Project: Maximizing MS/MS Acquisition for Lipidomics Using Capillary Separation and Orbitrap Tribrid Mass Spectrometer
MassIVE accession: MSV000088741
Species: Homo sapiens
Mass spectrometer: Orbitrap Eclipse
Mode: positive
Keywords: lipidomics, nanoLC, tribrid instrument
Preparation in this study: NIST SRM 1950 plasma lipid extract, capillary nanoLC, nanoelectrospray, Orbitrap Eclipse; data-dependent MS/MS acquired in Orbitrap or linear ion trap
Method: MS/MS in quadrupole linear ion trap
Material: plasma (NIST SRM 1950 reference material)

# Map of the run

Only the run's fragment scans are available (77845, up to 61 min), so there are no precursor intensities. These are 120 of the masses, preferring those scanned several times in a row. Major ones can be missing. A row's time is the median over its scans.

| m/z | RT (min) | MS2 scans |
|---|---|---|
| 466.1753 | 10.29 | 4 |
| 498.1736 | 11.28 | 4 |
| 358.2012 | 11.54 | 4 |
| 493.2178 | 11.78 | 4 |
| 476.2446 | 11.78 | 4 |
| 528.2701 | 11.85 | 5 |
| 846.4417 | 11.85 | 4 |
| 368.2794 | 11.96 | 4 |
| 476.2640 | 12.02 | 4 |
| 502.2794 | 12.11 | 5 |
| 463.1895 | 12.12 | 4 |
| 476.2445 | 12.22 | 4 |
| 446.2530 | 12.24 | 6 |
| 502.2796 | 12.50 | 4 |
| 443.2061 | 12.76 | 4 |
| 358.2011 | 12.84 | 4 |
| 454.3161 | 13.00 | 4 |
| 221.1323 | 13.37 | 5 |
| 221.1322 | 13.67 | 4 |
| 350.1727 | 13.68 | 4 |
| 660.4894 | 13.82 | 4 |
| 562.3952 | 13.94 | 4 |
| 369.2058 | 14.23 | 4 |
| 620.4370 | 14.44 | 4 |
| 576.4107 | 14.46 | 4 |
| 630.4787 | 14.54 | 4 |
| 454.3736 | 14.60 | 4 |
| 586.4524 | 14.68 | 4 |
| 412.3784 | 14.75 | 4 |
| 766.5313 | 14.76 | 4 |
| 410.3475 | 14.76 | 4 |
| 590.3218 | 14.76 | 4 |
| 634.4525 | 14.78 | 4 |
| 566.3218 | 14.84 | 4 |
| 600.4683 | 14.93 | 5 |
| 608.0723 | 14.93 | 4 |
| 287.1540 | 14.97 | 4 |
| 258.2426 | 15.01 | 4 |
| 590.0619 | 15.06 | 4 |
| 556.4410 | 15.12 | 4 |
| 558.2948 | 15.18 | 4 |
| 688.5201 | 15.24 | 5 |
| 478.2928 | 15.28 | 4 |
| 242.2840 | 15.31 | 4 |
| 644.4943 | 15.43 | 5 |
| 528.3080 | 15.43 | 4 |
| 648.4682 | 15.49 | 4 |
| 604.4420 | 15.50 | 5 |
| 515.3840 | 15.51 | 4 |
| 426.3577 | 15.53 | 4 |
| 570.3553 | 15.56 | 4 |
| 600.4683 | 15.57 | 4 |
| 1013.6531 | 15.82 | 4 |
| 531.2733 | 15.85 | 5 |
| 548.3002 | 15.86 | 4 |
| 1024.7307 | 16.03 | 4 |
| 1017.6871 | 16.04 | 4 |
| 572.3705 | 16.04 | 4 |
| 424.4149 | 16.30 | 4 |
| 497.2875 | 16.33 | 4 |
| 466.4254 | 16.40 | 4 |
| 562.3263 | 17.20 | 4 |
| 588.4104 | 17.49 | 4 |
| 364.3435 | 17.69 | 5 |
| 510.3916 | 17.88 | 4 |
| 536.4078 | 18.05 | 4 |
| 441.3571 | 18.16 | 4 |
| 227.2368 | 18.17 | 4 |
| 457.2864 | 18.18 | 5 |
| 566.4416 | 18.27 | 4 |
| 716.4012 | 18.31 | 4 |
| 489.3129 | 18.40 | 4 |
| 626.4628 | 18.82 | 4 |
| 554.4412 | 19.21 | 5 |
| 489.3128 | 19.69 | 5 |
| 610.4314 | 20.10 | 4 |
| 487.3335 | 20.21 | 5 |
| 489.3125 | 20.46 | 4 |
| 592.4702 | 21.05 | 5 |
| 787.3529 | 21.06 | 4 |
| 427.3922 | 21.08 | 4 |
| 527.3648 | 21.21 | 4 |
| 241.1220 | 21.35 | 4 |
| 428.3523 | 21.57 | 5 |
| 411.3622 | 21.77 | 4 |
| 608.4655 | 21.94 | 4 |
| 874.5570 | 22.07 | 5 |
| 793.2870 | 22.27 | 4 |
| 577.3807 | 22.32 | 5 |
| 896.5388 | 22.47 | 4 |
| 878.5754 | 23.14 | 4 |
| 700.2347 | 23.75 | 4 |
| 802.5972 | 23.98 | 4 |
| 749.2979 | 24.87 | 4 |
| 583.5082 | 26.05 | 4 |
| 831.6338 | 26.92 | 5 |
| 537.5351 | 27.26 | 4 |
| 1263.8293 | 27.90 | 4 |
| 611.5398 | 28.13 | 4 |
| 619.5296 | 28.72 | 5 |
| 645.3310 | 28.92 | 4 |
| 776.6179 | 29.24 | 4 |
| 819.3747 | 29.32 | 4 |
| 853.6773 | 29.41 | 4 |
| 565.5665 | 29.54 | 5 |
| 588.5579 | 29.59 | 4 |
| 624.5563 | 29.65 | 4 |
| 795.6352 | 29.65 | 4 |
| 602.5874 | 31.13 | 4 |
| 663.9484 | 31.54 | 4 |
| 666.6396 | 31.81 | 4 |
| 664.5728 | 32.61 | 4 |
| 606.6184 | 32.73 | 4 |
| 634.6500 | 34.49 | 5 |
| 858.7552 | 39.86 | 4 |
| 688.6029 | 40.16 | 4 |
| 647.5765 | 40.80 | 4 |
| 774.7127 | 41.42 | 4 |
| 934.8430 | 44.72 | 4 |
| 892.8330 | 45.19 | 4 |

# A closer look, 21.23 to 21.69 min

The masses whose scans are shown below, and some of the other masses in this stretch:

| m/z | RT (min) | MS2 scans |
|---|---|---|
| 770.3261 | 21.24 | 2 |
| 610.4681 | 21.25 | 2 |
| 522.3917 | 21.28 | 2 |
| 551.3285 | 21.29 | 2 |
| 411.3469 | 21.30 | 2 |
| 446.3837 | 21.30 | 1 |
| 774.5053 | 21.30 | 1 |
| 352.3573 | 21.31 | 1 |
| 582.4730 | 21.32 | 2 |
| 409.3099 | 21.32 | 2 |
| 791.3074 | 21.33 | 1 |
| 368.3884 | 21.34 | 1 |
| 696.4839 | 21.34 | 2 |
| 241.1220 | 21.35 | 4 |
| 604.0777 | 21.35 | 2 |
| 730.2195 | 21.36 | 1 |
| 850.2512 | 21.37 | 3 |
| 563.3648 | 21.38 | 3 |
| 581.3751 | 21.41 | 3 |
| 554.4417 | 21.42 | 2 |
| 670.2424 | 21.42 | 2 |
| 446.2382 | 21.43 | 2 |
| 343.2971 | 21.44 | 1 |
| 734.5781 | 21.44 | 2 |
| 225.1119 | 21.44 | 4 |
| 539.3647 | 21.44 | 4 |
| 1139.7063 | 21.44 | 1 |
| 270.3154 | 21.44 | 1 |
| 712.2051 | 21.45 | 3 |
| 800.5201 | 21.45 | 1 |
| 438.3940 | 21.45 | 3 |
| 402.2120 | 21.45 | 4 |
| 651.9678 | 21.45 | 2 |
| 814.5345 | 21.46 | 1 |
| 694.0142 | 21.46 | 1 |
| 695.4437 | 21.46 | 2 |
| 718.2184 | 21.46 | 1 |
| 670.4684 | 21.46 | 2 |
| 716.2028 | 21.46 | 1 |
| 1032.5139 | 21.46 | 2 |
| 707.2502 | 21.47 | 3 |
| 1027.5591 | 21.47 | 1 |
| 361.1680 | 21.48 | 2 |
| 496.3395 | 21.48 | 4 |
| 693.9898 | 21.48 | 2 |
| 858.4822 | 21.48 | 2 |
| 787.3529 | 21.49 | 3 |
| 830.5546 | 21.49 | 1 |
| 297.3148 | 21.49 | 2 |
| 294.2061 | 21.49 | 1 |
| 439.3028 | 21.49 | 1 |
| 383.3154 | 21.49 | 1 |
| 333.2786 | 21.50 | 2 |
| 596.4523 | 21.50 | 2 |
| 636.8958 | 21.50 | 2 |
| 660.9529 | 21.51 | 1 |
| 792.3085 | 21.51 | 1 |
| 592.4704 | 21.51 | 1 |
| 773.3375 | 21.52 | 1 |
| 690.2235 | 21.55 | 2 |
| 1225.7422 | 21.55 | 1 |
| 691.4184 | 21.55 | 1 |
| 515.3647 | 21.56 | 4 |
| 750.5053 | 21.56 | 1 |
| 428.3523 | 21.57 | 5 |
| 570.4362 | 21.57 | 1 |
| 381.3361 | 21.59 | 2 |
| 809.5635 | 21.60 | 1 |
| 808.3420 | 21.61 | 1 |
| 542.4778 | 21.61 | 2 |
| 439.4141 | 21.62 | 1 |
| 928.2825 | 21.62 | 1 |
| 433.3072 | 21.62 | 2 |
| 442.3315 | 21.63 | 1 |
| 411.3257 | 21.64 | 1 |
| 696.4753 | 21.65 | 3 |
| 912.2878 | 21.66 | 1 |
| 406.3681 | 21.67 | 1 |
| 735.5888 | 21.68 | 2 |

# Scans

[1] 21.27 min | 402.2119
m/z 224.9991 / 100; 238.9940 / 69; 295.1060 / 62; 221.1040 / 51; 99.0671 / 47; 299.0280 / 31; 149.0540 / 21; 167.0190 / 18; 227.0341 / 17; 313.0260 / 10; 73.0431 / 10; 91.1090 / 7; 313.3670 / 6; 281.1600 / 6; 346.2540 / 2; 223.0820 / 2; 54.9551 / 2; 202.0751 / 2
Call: Reads as siloxane background ion. This scan alone may not settle the call. Confidence 0.93.

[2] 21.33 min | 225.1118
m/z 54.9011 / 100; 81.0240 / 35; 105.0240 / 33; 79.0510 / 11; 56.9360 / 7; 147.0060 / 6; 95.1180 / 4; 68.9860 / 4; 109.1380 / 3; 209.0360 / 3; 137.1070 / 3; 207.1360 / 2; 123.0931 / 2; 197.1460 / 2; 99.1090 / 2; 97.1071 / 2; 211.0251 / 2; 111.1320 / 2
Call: The ion is C12H17O4+. This scan alone may not settle the call.

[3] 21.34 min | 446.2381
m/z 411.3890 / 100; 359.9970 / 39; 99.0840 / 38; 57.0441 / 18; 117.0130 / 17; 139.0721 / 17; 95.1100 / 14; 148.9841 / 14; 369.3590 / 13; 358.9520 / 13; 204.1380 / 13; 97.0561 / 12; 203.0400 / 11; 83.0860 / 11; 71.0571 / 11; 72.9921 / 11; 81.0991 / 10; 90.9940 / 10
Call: Unknown.

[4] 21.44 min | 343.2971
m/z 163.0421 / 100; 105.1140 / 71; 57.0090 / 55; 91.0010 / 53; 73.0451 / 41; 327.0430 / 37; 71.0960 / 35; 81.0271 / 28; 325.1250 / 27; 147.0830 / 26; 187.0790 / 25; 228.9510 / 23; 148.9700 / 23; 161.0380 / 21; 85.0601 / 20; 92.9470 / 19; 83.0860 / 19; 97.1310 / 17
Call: Tentative composition C22H40NaO+. Another ion of the same compound would help confirm this.

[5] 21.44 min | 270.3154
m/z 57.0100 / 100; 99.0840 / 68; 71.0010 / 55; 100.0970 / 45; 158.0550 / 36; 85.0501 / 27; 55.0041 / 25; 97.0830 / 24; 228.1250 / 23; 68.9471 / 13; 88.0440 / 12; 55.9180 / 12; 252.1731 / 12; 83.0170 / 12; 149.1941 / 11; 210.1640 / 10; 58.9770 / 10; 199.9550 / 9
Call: Tentative composition C18H40N+. Much of the strong signal is not assigned to this ion.

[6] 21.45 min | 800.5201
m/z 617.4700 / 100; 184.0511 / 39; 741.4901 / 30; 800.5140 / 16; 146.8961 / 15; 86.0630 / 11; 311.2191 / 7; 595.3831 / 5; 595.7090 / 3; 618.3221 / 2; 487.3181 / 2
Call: Likely the lipid PC 36:6 (C44H76NO8P, [M+Na]+). Another ion of the same compound would help confirm this. Confidence 0.89.

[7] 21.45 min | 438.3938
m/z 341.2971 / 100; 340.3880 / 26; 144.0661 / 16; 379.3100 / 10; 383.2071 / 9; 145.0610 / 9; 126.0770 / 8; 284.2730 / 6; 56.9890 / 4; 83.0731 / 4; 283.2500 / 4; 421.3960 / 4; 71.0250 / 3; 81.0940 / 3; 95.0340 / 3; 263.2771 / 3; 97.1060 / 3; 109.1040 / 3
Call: Tentative composition C27H52NO3+. This scan alone may not settle the call. Much of the strong signal is not assigned to this ion.

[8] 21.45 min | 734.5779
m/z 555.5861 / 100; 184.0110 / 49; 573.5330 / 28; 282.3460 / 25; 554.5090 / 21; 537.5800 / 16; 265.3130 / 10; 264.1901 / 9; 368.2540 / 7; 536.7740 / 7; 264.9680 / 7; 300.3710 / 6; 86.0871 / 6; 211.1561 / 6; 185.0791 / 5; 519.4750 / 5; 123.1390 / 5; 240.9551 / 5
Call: Tentative composition C40H80NO10+. This scan alone may not settle the call. Much of the strong signal is not assigned to this ion.

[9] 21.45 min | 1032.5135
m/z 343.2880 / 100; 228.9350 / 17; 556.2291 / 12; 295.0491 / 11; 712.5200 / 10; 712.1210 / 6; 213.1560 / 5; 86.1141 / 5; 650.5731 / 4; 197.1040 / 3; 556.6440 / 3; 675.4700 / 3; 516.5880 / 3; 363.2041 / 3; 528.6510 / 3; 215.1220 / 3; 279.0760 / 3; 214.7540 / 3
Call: Tentative composition C52H83NNaO14S2+. Another ion of the same compound would help confirm this.

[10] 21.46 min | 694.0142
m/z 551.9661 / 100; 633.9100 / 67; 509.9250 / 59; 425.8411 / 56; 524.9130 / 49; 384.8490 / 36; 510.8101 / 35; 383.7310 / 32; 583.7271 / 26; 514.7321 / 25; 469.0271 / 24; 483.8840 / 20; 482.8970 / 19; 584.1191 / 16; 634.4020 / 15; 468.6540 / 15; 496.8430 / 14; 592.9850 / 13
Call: Reads as inorganic or metal-containing ion. Confidence 0.65.

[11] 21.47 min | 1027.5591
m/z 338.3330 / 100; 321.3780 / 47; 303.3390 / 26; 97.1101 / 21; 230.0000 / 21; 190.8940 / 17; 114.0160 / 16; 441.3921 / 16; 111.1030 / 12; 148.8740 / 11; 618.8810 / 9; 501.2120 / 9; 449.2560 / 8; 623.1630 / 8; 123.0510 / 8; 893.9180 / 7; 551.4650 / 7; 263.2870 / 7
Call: Tentative composition C52H87N2O14S2+. This scan alone may not settle the call. Much of the strong signal is not assigned to this ion.

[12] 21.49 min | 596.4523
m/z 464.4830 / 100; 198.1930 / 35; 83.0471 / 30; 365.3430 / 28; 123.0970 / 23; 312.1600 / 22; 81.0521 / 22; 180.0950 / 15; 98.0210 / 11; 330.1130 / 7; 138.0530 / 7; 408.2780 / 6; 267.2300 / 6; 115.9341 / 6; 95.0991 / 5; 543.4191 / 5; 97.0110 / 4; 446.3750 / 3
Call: Tentative composition C34H62NO7+.

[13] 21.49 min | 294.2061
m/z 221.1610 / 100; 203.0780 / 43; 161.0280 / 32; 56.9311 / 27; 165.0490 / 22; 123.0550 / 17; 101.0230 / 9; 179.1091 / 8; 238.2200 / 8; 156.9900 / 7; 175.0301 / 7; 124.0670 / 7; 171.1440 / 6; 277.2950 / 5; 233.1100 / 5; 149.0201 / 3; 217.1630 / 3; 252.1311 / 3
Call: Tentative composition C17H28NO3+. This scan alone may not settle the call. Much of the strong signal is not assigned to this ion.

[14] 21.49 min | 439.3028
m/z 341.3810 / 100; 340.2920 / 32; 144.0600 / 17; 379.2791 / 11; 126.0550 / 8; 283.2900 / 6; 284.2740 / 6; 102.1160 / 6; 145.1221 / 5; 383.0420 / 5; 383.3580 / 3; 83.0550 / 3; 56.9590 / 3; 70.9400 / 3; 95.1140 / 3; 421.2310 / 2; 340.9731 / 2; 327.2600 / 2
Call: Unknown.

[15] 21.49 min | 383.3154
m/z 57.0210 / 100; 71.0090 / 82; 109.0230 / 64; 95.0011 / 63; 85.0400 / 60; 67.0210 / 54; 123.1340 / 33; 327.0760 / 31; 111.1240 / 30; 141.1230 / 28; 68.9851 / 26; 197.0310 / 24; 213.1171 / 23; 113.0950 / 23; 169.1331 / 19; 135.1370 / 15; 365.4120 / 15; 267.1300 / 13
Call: Unassigned.

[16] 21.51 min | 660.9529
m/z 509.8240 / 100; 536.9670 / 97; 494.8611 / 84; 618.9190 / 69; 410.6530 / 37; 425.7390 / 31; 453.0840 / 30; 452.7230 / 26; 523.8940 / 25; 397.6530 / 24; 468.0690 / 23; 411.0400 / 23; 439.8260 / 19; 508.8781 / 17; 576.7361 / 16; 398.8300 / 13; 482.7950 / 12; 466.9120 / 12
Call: Reads as inorganic or metal-containing ion. Confidence 0.65.

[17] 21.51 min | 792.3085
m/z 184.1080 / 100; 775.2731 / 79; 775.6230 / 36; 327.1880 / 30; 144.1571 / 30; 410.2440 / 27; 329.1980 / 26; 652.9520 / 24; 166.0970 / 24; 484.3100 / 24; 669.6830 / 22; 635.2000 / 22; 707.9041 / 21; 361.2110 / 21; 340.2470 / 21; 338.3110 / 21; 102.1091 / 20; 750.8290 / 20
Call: Not annotated.

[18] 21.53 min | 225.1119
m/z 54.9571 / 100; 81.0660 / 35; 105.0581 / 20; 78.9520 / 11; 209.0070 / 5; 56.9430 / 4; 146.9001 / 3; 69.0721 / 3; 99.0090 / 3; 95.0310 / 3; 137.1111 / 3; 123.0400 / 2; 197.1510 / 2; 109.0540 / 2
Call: The ion is C12H17O4+. This scan alone may not settle the call.

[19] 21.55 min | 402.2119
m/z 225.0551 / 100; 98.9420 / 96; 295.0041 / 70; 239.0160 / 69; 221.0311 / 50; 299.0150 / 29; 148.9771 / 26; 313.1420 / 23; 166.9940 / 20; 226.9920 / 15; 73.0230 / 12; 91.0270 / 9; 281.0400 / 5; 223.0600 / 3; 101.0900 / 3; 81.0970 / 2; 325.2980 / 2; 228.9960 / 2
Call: Reads as siloxane background ion. This scan alone may not settle the call. Confidence 0.93.

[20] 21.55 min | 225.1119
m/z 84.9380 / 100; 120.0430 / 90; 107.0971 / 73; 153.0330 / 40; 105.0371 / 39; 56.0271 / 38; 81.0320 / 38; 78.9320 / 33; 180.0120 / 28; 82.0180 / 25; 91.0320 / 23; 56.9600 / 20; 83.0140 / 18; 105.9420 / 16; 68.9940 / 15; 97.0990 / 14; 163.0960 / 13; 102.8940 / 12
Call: The ion is C12H17O4+. This scan alone may not settle the call. Much of the strong signal is not assigned to this ion.

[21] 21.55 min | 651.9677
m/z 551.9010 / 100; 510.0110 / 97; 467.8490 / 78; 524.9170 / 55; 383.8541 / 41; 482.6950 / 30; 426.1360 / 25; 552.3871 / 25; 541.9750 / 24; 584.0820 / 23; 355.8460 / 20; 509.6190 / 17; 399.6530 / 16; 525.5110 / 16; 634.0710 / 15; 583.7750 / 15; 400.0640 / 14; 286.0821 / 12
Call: Reads as inorganic or metal-containing ion. Confidence 0.65.

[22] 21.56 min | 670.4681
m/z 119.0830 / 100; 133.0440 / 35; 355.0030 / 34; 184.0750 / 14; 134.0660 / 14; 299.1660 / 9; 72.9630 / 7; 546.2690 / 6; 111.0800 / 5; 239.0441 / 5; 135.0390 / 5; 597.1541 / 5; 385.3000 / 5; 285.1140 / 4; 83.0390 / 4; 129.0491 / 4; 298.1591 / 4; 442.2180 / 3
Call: Fragments: 184.0750 C12H10NO+, 111.0800 C7H11O+. Tentative composition C40H64NO7+. Much of the strong signal is not assigned to this ion.

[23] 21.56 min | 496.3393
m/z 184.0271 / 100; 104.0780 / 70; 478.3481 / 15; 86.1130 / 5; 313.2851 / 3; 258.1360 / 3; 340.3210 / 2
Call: Tentative composition C24H51NO7P+. Confidence 0.78.

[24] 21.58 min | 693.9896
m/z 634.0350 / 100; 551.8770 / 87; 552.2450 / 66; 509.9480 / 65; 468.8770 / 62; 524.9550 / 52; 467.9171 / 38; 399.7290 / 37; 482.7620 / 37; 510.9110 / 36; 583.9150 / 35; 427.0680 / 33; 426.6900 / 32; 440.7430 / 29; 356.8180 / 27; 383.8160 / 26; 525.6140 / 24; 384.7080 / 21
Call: Reads as inorganic or metal-containing ion. Confidence 0.65.

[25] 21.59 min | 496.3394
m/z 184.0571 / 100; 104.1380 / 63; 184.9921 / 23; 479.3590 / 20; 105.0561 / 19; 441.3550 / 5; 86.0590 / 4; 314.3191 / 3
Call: Tentative composition C24H51NO7P+.

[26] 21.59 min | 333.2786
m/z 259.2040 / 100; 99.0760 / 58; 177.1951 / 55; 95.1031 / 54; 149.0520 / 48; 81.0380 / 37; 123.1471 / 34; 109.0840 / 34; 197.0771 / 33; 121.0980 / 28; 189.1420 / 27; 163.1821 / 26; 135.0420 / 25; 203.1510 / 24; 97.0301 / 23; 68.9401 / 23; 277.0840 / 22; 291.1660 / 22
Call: Tentative composition C22H37O2+.

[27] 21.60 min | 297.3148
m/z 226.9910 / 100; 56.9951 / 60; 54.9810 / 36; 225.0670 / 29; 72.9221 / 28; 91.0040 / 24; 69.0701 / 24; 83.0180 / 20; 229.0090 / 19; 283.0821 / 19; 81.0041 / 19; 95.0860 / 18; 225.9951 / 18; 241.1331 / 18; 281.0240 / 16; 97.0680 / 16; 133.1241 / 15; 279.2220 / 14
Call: Not annotated.

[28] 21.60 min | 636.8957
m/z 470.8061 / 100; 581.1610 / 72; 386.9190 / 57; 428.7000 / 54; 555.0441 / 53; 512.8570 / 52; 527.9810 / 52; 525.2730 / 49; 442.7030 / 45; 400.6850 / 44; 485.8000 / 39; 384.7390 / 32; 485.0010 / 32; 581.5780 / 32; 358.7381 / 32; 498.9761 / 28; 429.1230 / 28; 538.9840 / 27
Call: Reads as inorganic or metal-containing ion. Confidence 0.65.

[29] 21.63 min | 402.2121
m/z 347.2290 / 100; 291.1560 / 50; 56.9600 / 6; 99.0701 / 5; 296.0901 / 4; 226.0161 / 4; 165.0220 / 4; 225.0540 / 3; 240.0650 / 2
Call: Reads as siloxane background ion. This scan alone may not settle the call. Confidence 0.93.

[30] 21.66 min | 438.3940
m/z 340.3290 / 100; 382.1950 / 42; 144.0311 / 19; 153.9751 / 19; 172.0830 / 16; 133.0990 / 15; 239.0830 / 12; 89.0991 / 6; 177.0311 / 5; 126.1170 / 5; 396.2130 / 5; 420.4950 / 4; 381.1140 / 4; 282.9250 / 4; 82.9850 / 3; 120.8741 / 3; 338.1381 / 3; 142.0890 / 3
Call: Tentative composition C27H52NO3+. This scan alone may not settle the call. Much of the strong signal is not assigned to this ion.

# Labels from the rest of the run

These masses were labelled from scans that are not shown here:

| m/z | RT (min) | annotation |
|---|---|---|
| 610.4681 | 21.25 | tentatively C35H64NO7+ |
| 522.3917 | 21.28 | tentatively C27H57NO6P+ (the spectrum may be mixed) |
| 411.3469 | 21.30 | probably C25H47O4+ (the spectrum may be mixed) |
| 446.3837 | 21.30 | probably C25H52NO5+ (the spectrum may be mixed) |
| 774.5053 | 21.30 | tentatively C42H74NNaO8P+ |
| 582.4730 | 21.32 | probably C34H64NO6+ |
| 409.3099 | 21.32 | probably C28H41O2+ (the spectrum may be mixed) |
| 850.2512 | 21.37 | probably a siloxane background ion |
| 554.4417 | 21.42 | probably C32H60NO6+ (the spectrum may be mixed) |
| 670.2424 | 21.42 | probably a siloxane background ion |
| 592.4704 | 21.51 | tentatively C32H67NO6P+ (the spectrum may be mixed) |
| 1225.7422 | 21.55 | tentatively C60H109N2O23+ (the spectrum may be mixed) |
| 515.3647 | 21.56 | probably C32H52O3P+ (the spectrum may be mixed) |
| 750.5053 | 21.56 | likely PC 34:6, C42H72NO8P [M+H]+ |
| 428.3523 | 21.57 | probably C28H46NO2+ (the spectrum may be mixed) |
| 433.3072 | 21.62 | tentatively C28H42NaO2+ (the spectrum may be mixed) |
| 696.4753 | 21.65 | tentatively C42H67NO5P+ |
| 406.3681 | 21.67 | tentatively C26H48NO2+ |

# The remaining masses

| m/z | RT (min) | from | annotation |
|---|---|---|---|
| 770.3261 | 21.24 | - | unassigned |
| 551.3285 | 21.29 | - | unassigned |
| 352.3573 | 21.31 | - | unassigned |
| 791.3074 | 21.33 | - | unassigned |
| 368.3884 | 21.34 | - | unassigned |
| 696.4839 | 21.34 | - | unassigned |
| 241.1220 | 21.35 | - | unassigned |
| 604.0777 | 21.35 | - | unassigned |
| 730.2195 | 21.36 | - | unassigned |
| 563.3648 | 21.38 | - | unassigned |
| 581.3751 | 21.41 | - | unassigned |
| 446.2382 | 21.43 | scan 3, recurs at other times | unassigned (perhaps background, or a peak's tail) |
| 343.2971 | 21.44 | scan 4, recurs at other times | tentatively C22H40NaO+ (perhaps background, or a peak's tail) |
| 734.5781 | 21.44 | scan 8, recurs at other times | tentatively C40H80NO10+ (the spectrum may be mixed) (perhaps background, or a peak's tail) |
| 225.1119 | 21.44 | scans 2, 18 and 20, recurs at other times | probably C12H17O4+ (perhaps background, or a peak's tail) |
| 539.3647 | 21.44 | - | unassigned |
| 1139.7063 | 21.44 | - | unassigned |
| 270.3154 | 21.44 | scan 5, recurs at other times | tentatively C18H40N+ (the spectrum may be mixed) (perhaps background, or a peak's tail) |
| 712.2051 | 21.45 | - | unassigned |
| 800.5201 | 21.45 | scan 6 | likely PC 36:6, C44H76NO8P [M+Na]+ |
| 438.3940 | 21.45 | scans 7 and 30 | tentatively C27H52NO3+ (the spectrum may be mixed) |
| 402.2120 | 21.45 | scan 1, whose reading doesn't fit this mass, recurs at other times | unassigned (perhaps background, or a peak's tail) |
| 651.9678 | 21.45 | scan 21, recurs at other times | probably an inorganic or metal-containing ion (perhaps background, or a peak's tail) |
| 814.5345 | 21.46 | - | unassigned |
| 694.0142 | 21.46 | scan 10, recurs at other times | probably an inorganic or metal-containing ion (perhaps background, or a peak's tail) |
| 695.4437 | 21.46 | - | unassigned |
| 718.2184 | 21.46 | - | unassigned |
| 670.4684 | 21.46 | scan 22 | tentatively C40H64NO7+ (the spectrum may be mixed) |
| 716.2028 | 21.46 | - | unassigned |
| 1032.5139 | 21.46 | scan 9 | tentatively C52H83NNaO14S2+ |
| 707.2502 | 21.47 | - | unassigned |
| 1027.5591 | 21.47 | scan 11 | tentatively C52H87N2O14S2+ (the spectrum may be mixed) |
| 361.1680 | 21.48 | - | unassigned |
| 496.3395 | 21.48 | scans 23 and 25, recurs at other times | tentatively C24H51NO7P+ (perhaps background, or a peak's tail) |
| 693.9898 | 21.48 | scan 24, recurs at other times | probably an inorganic or metal-containing ion (perhaps background, or a peak's tail) |
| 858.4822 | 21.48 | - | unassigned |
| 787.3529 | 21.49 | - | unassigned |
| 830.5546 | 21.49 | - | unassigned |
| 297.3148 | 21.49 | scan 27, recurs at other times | unassigned (perhaps background, or a peak's tail) |
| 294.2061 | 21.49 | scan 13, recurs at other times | tentatively C17H28NO3+ (the spectrum may be mixed) (perhaps background, or a peak's tail) |
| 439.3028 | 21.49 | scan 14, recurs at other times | unassigned (perhaps background, or a peak's tail) |
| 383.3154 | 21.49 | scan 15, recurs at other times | unassigned (perhaps background, or a peak's tail) |
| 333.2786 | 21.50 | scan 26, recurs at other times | tentatively C22H37O2+ (perhaps background, or a peak's tail) |
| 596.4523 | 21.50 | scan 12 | tentatively C34H62NO7+ |
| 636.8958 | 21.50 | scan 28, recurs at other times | probably an inorganic or metal-containing ion (perhaps background, or a peak's tail) |
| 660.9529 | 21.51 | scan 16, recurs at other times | probably an inorganic or metal-containing ion (perhaps background, or a peak's tail) |
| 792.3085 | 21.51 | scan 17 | unassigned |
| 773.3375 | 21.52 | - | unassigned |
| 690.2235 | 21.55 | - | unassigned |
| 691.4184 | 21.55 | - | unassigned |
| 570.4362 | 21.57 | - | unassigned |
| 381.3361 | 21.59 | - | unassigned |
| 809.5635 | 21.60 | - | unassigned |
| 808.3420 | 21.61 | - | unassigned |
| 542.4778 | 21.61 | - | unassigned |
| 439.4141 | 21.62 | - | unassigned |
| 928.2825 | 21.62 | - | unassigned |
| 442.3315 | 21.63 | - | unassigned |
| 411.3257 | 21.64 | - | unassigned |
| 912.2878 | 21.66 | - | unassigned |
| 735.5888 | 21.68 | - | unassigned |